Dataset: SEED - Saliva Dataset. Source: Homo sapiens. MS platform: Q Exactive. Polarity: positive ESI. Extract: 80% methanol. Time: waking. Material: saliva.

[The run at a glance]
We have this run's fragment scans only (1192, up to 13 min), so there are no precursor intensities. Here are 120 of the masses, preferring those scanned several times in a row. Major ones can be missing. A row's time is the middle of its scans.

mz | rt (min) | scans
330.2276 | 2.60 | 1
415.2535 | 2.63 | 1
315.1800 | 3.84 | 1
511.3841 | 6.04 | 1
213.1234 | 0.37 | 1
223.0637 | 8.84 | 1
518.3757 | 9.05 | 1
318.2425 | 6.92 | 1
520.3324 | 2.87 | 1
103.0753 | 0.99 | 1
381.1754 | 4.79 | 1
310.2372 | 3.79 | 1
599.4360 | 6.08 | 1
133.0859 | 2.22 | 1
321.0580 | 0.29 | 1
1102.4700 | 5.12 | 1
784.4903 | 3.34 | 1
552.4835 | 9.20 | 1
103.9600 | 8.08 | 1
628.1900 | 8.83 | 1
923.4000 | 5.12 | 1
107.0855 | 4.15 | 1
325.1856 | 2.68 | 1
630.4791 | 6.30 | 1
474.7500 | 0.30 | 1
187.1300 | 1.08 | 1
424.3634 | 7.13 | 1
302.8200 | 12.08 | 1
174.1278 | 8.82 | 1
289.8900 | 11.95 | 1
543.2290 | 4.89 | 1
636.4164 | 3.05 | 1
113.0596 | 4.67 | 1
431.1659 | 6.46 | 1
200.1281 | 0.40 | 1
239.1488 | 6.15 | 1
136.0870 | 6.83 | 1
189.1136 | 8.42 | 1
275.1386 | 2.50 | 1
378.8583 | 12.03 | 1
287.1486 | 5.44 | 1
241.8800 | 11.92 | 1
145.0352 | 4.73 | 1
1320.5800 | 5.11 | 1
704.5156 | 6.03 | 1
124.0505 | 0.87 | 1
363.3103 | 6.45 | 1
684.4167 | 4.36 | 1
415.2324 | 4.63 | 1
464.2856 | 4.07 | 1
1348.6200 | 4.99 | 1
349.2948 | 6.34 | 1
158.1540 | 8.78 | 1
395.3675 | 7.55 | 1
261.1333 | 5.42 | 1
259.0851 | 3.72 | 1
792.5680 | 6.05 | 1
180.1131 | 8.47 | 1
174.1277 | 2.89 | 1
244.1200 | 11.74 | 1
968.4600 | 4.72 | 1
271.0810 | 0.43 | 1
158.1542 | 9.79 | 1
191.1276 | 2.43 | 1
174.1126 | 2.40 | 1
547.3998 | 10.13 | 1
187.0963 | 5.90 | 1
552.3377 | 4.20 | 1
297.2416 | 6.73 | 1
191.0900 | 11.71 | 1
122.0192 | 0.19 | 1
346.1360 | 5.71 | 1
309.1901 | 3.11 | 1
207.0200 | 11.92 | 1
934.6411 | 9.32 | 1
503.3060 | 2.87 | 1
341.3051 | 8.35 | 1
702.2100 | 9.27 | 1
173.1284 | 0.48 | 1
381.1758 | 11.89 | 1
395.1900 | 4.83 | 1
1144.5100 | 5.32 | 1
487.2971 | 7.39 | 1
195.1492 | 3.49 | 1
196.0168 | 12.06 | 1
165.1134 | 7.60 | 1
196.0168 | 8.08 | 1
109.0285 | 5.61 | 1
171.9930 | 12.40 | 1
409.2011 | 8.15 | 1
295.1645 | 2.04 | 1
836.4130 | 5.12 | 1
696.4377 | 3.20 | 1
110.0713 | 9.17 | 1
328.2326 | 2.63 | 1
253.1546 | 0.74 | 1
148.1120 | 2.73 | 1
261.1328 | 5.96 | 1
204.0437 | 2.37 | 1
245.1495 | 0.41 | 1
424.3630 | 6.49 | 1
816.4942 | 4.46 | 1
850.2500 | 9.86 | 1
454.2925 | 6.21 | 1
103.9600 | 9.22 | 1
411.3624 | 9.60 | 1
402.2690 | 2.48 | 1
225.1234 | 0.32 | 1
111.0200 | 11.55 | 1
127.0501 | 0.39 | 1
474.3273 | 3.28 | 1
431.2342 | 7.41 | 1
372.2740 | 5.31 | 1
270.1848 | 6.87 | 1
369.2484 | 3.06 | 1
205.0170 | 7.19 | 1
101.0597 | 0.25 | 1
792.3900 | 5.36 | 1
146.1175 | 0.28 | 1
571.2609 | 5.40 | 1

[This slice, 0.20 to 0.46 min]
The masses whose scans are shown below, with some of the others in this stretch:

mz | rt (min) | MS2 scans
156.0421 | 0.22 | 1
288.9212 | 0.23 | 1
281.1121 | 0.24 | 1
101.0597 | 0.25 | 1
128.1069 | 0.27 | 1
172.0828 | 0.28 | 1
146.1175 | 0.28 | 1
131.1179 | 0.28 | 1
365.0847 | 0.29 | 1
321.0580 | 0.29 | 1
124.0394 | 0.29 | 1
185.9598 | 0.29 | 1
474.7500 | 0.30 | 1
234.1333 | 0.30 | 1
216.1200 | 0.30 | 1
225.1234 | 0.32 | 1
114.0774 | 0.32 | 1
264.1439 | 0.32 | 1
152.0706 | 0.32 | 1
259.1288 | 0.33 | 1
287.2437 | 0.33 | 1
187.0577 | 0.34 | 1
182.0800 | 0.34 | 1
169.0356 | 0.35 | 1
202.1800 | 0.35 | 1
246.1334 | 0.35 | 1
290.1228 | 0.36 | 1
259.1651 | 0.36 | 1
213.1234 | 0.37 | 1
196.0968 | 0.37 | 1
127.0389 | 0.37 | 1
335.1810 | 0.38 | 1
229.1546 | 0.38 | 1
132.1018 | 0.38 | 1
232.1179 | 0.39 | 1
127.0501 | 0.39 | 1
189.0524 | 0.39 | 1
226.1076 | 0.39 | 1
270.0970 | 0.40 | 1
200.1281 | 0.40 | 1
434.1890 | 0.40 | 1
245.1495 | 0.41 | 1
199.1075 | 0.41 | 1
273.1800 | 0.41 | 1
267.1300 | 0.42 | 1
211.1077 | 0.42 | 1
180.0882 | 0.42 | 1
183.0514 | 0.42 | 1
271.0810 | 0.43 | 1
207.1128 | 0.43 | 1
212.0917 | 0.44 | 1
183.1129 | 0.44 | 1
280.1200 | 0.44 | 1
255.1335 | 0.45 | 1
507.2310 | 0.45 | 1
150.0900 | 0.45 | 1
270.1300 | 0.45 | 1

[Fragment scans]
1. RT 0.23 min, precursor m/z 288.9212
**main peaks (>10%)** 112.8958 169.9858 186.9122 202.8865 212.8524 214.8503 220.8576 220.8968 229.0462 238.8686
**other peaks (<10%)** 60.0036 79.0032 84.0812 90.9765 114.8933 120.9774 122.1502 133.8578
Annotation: Likely inorganic or metal-containing ion.

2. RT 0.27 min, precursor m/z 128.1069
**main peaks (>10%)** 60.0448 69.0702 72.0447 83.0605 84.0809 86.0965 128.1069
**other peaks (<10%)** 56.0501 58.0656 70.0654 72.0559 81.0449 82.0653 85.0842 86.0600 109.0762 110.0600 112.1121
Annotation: Ion formula C7H14NO+; adduct and structure open.
Peak assignments: m/z 58.0656 C3H8N+ | m/z 60.0448 C2H6NO+ | m/z 69.0702 C5H9+ | m/z 72.0447 C3H6NO+ | m/z 82.0653 C5H8N+ | m/z 84.0809 C5H10N+ | m/z 86.0965 C5H12N+ | m/z 128.1069 C7H14NO+ (precursor)

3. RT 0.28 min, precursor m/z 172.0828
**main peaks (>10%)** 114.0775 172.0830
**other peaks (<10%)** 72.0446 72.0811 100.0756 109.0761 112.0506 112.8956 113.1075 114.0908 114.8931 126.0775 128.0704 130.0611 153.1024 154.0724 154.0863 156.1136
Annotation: Tentative composition C5H10N5O2+.
Peak assignments: m/z 72.0446 C3H6NO+ | m/z 112.0506 C4H6N3O+ | m/z 130.0611 C4H8N3O2+ | m/z 154.0724 C5H8N5O+ | m/z 172.0830 C5H10N5O2+ (precursor)

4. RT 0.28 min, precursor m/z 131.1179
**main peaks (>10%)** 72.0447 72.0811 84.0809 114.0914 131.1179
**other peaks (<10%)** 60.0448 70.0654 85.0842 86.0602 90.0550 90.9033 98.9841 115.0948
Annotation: Level 2: N-acetylputrescine | C6H14N2O | [M+H]+ | CC(=O)NCCCCN. Class: Carboximidic acids and derivatives.
Peak assignments: m/z 60.0448 C2H6NO+ | m/z 72.0447 C3H6NO+ | m/z 72.0811 C4H10N+ from *CCCCN | m/z 84.0809 C5H10N+ | m/z 114.0914 C6H12NO+ | m/z 131.1179 C6H15N2O+ (precursor)

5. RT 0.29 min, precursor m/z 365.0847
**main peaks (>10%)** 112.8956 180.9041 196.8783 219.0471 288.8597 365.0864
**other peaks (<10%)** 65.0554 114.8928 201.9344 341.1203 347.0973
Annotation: Tentative composition C15H18NaO9+. This scan alone may not settle the call.

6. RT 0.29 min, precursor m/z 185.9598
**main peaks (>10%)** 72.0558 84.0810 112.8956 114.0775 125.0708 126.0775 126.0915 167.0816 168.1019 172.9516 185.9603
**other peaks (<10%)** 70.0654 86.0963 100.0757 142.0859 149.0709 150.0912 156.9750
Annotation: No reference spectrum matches. No formula scored well.

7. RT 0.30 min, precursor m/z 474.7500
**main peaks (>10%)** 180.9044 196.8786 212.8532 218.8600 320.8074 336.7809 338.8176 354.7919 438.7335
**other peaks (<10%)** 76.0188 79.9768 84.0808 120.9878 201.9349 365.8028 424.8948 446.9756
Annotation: Likely inorganic or metal-containing ion.

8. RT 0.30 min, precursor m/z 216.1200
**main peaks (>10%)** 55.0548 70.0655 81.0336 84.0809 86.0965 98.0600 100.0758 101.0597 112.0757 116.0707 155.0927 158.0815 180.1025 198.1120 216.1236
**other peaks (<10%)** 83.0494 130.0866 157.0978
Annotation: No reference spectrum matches. No formula scored well. Small ions: 155.0927 C6H11N4O+, 86.0965 C5H12N+.

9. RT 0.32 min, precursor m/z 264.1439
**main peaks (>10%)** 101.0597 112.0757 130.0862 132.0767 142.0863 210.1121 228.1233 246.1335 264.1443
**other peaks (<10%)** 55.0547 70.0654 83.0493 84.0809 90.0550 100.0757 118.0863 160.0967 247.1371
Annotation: Likely formula C11H21NO6 ([M+H]+, ion C11H22NO6+).
Peak assignments: m/z 70.0654 C4H8N+ | m/z 84.0809 C5H10N+ | m/z 90.0550 C3H8NO2+ | m/z 100.0757 C5H10NO+ | m/z 101.0597 C5H9O2+ | m/z 112.0757 C6H10NO+ | m/z 118.0863 C5H12NO2+ | m/z 130.0862 C6H12NO2+ | m/z 142.0863 C7H12NO2+ | m/z 160.0967 C7H14NO3+ | m/z 210.1121 C11H16NO3+ | m/z 228.1233 C11H18NO4+ | m/z 246.1335 C11H20NO5+ | m/z 264.1443 C11H22NO6+ (precursor)

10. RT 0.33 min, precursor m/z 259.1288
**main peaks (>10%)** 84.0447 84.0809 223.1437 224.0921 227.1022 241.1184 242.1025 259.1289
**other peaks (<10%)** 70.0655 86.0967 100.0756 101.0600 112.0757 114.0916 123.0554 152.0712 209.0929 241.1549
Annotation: Likely formula C11H18N2O5 ([M+H]+, ion C11H19N2O5+). Likely class: Carboxylic acids and derivatives.
Peak assignments: m/z 70.0655 C4H8N+ | m/z 84.0447 C4H6NO+ | m/z 84.0809 C5H10N+ | m/z 86.0967 C5H12N+ | m/z 100.0756 C5H10NO+ | m/z 101.0600 C5H9O2+ | m/z 112.0757 C6H10NO+ | m/z 114.0916 C6H12NO+ | m/z 123.0554 C6H7N2O+ | m/z 152.0712 C8H10NO2+ | m/z 209.0929 C10H13N2O3+ | m/z 224.0921 C11H14NO4+ | m/z 227.1022 C10H15N2O4+ | m/z 241.1184 C11H17N2O4+ | m/z 242.1025 C11H16NO5+ | m/z 259.1289 C11H19N2O5+ (precursor)

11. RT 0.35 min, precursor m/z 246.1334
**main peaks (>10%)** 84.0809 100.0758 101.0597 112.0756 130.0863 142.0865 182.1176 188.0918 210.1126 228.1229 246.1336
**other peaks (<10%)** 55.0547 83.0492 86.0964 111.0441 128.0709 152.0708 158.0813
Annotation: Comes out with scan 9, and together they fit one molecule, C11H21NO6, as [M+H]+ there and [M+H-H2O]+ here. So this ion is probably C11H20NO5+.
Peak assignments: m/z 55.0547 C4H7+ | m/z 83.0492 C5H7O+ | m/z 84.0809 C5H10N+ | m/z 86.0964 C5H12N+ | m/z 100.0758 C5H10NO+ | m/z 101.0597 C5H9O2+ | m/z 111.0441 C6H7O2+ | m/z 112.0756 C6H10NO+ | m/z 128.0709 C6H10NO2+ | m/z 130.0863 C6H12NO2+ | m/z 142.0865 C7H12NO2+ | m/z 152.0708 C8H10NO2+ | m/z 158.0813 C7H12NO3+ | m/z 182.1176 C10H16NO2+ | m/z 188.0918 C8H14NO4+ | m/z 210.1126 C11H16NO3+ | m/z 228.1229 C11H18NO4+ | m/z 246.1336 C11H20NO5+ (precursor)

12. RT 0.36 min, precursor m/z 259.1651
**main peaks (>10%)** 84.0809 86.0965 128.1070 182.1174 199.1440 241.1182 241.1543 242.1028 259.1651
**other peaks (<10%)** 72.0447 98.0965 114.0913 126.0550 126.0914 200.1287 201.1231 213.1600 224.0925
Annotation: Likely formula C12H22N2O4 ([M+H]+, ion C12H23N2O4+).
Peak assignments: m/z 72.0447 C3H6NO+ | m/z 84.0809 C5H10N+ | m/z 86.0965 C5H12N+ | m/z 98.0965 C6H12N+ | m/z 114.0913 C6H12NO+ | m/z 126.0550 C6H8NO2+ | m/z 126.0914 C7H12NO+ | m/z 128.1070 C7H14NO+ | m/z 182.1174 C10H16NO2+ | m/z 199.1440 C10H19N2O2+ | m/z 200.1287 C10H18NO3+ | m/z 201.1231 C9H17N2O3+ | m/z 213.1600 C11H21N2O2+ | m/z 241.1543 C12H21N2O3+ | m/z 259.1651 C12H23N2O4+ (precursor)
Possible structures for C12H22N2O4 [M+H]+ (probability): CC(=O)NCCCCCNC(=O)CCCC(=O)O (in silico) 0.22 | not listed 0.78

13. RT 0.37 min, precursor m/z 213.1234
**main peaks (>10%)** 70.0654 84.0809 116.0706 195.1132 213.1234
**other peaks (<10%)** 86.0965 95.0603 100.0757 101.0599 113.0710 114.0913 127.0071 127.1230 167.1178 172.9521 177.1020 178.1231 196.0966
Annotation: Likely formula C10H16N2O3 ([M+H]+, ion C10H17N2O3+). Likely class: Carboxylic acids and derivatives.
Peak assignments: m/z 70.0654 C4H8N+ | m/z 84.0809 C5H10N+ | m/z 86.0965 C5H12N+ | m/z 101.0599 C5H9O2+ | m/z 113.0710 C5H9N2O+ | m/z 116.0706 C5H10NO2+ | m/z 177.1020 C10H13N2O+ | m/z 195.1132 C10H15N2O2+ | m/z 213.1234 C10H17N2O3+ (precursor)
Possible structures for C10H16N2O3 [M+H]+ (probability): Pro-Pro, O=C(O)C1CCCN1C(=O)C1CCCN1 0.44 | not listed 0.56

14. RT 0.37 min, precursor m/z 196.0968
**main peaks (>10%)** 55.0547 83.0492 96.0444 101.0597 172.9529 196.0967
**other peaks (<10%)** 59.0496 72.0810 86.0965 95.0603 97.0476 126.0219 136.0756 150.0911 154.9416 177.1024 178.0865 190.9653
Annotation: Comes out with scan 13, and together they fit one molecule, C10H16N2O3, as [M+H]+ there and [M+H-NH3]+ here. So this ion is probably C10H14NO3+.
Peak assignments: m/z 55.0547 C4H7+ | m/z 59.0496 C3H7O+ | m/z 83.0492 C5H7O+ | m/z 96.0444 C5H6NO+ | m/z 101.0597 C5H9O2+ | m/z 136.0756 C8H10NO+ | m/z 178.0865 C10H12NO2+ | m/z 196.0967 C10H14NO3+ (precursor)

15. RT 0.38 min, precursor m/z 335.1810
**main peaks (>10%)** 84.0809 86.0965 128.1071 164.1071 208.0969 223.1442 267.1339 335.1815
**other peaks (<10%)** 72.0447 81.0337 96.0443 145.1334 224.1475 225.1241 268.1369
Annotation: Ion C14H27N2O7+; neutral C14H26N2O7, RDBE 3; structure open.
Peak assignments: m/z 72.0447 C3H6NO+ | m/z 81.0337 C5H5O+ | m/z 84.0809 C5H10N+ | m/z 86.0965 C5H12N+ | m/z 96.0443 C5H6NO+ | m/z 128.1071 C7H14NO+ | m/z 145.1334 C7H17N2O+ | m/z 164.1071 C10H14NO+ | m/z 208.0969 C11H14NO3+ | m/z 223.1442 C12H19N2O2+ | m/z 267.1339 C13H19N2O4+ | m/z 335.1815 C14H27N2O7+ (precursor)

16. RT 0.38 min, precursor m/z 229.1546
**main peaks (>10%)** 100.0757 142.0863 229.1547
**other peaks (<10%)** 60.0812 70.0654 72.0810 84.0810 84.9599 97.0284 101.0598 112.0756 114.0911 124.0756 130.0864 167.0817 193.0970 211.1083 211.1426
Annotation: Ion formula C11H21N2O3+; adduct and structure open.
Peak assignments: m/z 60.0812 C3H10N+ | m/z 70.0654 C4H8N+ | m/z 72.0810 C4H10N+ | m/z 84.0810 C5H10N+ | m/z 97.0284 C5H5O2+ | m/z 100.0757 C5H10NO+ | m/z 101.0598 C5H9O2+ | m/z 112.0756 C6H10NO+ | m/z 114.0911 C6H12NO+ | m/z 124.0756 C7H10NO+ | m/z 130.0864 C6H12NO2+ | m/z 142.0863 C7H12NO2+ | m/z 167.0817 C8H11N2O2+ | m/z 229.1547 C11H21N2O3+ (precursor)

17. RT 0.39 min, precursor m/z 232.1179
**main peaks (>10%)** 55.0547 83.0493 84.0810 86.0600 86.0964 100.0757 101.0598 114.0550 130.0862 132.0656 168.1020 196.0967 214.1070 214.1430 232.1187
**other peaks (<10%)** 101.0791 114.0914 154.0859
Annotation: Likely formula C10H17NO5 ([M+H]+, ion C10H18NO5+).
Peak assignments: m/z 55.0547 C4H7+ | m/z 83.0493 C5H7O+ | m/z 84.0810 C5H10N+ | m/z 86.0600 C4H8NO+ | m/z 86.0964 C5H12N+ | m/z 100.0757 C5H10NO+ | m/z 101.0598 C5H9O2+ | m/z 114.0550 C5H8NO2+ | m/z 114.0914 C6H12NO+ | m/z 130.0862 C6H12NO2+ | m/z 132.0656 C5H10NO3+ | m/z 154.0859 C8H12NO2+ | m/z 168.1020 C9H14NO2+ | m/z 196.0967 C10H14NO3+ | m/z 214.1070 C10H16NO4+ | m/z 232.1187 C10H18NO5+ (precursor)

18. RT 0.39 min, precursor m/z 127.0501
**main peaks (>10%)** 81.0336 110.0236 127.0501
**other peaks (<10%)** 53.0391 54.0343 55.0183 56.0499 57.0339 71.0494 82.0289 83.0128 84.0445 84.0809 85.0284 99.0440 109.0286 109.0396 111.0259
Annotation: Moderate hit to Thymine, Cc1cnc(O)nc1O; C5H6N2O2 as [M+H]+. The formula is firmer than the structure.
Peak assignments: m/z 54.0343 C3H4N+ | m/z 56.0499 C3H6N+ | m/z 82.0289 C4H4NO+ | m/z 84.0445 C4H6NO+ | m/z 109.0396 C5H5N2O+ | m/z 110.0236 C5H4NO2+ | m/z 127.0501 C5H7N2O2+ (precursor)

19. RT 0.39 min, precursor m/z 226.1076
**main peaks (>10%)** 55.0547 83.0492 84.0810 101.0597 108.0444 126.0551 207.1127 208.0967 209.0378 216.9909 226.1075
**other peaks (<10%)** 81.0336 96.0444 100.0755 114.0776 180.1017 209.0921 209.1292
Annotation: Ion formula C11H16NO4+; adduct and structure open.
Peak assignments: m/z 55.0547 C4H7+ | m/z 81.0336 C5H5O+ | m/z 83.0492 C5H7O+ | m/z 84.0810 C5H10N+ | m/z 96.0444 C5H6NO+ | m/z 100.0755 C5H10NO+ | m/z 101.0597 C5H9O2+ | m/z 108.0444 C6H6NO+ | m/z 126.0551 C6H8NO2+ | m/z 180.1017 C10H14NO2+ | m/z 208.0967 C11H14NO3+ | m/z 226.1075 C11H16NO4+ (precursor)

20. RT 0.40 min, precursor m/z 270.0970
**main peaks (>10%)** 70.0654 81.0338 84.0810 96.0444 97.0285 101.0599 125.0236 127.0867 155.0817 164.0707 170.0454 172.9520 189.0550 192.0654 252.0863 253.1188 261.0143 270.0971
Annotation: Tentative composition C12H16NO6+.
Peak assignments: m/z 70.0654 C4H8N+ | m/z 81.0338 C5H5O+ | m/z 84.0810 C5H10N+ | m/z 96.0444 C5H6NO+ | m/z 97.0285 C5H5O2+ | m/z 101.0599 C5H9O2+ | m/z 125.0236 C6H5O3+ | m/z 164.0707 C9H10NO2+ | m/z 170.0454 C7H8NO4+ | m/z 189.0550 C11H9O3+ | m/z 192.0654 C10H10NO3+ | m/z 252.0863 C12H14NO5+ | m/z 270.0971 C12H16NO6+ (precursor)

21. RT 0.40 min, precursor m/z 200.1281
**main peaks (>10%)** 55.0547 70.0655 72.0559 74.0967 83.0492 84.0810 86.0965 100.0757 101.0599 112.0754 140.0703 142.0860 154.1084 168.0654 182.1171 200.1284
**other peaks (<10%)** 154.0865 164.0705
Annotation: Ion formula C10H18NO3+; adduct and structure open.
Peak assignments: m/z 55.0547 C4H7+ | m/z 70.0655 C4H8N+ | m/z 74.0967 C4H12N+ | m/z 83.0492 C5H7O+ | m/z 84.0810 C5H10N+ | m/z 86.0965 C5H12N+ | m/z 100.0757 C5H10NO+ | m/z 101.0599 C5H9O2+ | m/z 112.0754 C6H10NO+ | m/z 140.0703 C7H10NO2+ | m/z 142.0860 C7H12NO2+ | m/z 154.0865 C8H12NO2+ | m/z 182.1171 C10H16NO2+ | m/z 200.1284 C10H18NO3+ (precursor)

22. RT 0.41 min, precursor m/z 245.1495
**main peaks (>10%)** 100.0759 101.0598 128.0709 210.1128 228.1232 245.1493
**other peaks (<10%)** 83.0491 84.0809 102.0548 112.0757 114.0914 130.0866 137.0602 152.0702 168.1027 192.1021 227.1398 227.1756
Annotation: Ion formula C11H21N2O4+; adduct and structure open.
Peak assignments: m/z 83.0491 C5H7O+ | m/z 84.0809 C5H10N+ | m/z 100.0759 C5H10NO+ | m/z 101.0598 C5H9O2+ | m/z 102.0548 C4H8NO2+ | m/z 112.0757 C6H10NO+ | m/z 114.0914 C6H12NO+ | m/z 128.0709 C6H10NO2+ | m/z 130.0866 C6H12NO2+ | m/z 137.0602 C8H9O2+ | m/z 152.0702 C8H10NO2+ | m/z 168.1027 C9H14NO2+ | m/z 192.1021 C11H14NO2+ | m/z 210.1128 C11H16NO3+ | m/z 227.1398 C11H19N2O3+ | m/z 228.1232 C11H18NO4+ | m/z 245.1493 C11H21N2O4+ (precursor)

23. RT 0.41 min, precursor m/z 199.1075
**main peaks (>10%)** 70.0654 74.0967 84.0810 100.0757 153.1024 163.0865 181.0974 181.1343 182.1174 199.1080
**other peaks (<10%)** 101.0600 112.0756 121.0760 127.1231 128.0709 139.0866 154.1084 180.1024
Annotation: Ion formula C9H15N2O3+; adduct and structure open.
Peak assignments: m/z 70.0654 C4H8N+ | m/z 74.0967 C4H12N+ | m/z 84.0810 C5H10N+ | m/z 100.0757 C5H10NO+ | m/z 101.0600 C5H9O2+ | m/z 112.0756 C6H10NO+ | m/z 121.0760 C7H9N2+ | m/z 127.1231 C7H15N2+ | m/z 128.0709 C6H10NO2+ | m/z 139.0866 C7H11N2O+ | m/z 153.1024 C8H13N2O+ | m/z 163.0865 C9H11N2O+ | m/z 181.0974 C9H13N2O2+ | m/z 199.1080 C9H15N2O3+ (precursor)

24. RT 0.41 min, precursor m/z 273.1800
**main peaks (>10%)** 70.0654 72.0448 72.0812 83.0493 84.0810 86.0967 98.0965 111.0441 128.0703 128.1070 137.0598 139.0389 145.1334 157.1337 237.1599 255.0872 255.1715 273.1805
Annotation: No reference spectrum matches. Ranked ion formulas (unconfirmed): C13H25N2O4+ 0.75. The first would be C13H24N2O4 as [M+H]+. Under C13H25N2O4+: peaks explained: 237.1599 C13H21N2O2+, 157.1337 C8H17N2O+, 145.1334 C7H17N2O+, 139.0389 C7H7O3+, 137.0598 C8H9O2+, 128.1070 C7H14NO+, 128.0703 C6H10NO2+, 111.0441 C6H7O2+, 98.0965 C6H12N+, 86.0967 C5H12N+, 84.0810 C5H10N+, 83.0493 C5H7O+, 72.0812 C4H10N+, 72.0448 C3H6NO+, 70.0654 C4H8N+. Losses from the precursor: 2 H2O to 237.1599.

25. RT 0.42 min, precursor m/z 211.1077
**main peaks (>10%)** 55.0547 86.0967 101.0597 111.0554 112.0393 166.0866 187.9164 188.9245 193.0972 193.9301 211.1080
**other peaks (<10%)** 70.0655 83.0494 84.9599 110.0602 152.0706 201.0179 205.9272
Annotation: Likely formula C10H14N2O3 ([M+H]+, ion C10H15N2O3+).
Peak assignments: m/z 55.0547 C4H7+ | m/z 70.0655 C4H8N+ | m/z 83.0494 C5H7O+ | m/z 86.0967 C5H12N+ | m/z 101.0597 C5H9O2+ | m/z 110.0602 C6H8NO+ | m/z 111.0554 C5H7N2O+ | m/z 112.0393 C5H6NO2+ | m/z 152.0706 C8H10NO2+ | m/z 166.0866 C9H12NO2+ | m/z 193.0972 C10H13N2O2+ | m/z 211.1080 C10H15N2O3+ (precursor)

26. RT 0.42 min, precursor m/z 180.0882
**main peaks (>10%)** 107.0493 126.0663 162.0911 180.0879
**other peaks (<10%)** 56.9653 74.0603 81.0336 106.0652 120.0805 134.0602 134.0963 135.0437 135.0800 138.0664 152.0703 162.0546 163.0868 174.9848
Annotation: Tentative composition C7H10N5O+.

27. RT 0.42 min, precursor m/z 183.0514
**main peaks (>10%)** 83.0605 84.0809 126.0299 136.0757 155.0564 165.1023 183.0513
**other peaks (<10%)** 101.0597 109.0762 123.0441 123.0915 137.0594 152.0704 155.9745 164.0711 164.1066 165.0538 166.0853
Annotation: Likely formula C6H6N4O3 ([M+H]+, ion C6H7N4O3+).

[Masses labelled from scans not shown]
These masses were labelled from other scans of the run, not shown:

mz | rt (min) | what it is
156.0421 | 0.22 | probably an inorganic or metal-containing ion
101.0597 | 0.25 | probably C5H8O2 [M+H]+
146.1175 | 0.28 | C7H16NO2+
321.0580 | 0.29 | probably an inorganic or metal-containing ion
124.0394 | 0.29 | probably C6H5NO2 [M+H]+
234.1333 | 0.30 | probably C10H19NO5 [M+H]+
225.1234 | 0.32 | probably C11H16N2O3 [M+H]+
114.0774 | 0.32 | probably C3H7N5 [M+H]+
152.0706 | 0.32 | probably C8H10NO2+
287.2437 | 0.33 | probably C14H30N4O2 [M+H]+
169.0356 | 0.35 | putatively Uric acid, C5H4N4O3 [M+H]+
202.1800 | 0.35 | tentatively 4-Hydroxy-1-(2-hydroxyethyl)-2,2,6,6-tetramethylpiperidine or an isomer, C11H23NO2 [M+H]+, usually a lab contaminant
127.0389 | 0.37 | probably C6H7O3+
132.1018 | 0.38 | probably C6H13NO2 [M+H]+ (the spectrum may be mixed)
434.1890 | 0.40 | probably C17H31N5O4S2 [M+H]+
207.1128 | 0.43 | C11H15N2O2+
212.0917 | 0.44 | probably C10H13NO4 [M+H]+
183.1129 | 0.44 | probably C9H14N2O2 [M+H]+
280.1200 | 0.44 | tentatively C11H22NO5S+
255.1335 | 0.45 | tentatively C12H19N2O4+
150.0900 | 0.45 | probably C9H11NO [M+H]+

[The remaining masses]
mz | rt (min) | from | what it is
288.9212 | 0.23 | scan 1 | probably an inorganic or metal-containing ion
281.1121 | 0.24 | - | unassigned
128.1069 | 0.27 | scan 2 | C7H14NO+
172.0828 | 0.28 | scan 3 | tentatively C5H10N5O2+
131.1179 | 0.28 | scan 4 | putatively N-acetylputrescine, C6H14N2O [M+H]+
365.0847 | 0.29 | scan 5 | tentatively C15H18NaO9+
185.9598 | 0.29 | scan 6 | unassigned
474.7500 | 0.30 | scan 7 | probably an inorganic or metal-containing ion
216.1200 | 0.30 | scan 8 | unassigned
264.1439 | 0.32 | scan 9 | probably C11H21NO6 [M+H]+
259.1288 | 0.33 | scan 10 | probably C11H18N2O5 [M+H]+
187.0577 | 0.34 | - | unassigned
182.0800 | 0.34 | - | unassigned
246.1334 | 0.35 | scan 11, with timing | probably [M+H-H2O]+ of the molecule that gives 264.1439 (C11H21NO6)
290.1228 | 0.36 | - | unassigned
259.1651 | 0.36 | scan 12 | probably C12H22N2O4 [M+H]+
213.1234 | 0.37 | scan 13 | probably C10H16N2O3 [M+H]+
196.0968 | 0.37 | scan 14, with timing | probably [M+H-NH3]+ of the molecule that gives 213.1234 (C10H16N2O3)
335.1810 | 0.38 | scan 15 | C14H27N2O7+
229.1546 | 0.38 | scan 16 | C11H21N2O3+
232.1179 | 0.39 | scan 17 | probably C10H17NO5 [M+H]+
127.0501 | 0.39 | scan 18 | tentatively Thymine or an isomer, C5H6N2O2 [M+H]+
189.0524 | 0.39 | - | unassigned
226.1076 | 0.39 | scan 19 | C11H16NO4+
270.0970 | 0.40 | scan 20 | tentatively C12H16NO6+
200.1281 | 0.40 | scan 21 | C10H18NO3+
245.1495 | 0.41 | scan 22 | C11H21N2O4+
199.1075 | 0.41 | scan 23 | C9H15N2O3+
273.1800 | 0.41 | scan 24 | unassigned
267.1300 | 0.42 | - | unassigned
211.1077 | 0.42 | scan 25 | probably C10H14N2O3 [M+H]+
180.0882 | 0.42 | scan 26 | tentatively C7H10N5O+
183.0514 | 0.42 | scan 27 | probably C6H6N4O3 [M+H]+
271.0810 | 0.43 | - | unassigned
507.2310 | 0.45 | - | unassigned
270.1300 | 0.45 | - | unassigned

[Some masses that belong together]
- At 0.32 min, 2 masses probably come from one molecule, C11H21NO6: 264.1439 [M+H]+ and 246.1334 [M+H-H2O]+.
- At 0.37 min, 2 masses probably come from one molecule, C10H16N2O3: 213.1234 [M+H]+ and 196.0968 [M+H-NH3]+.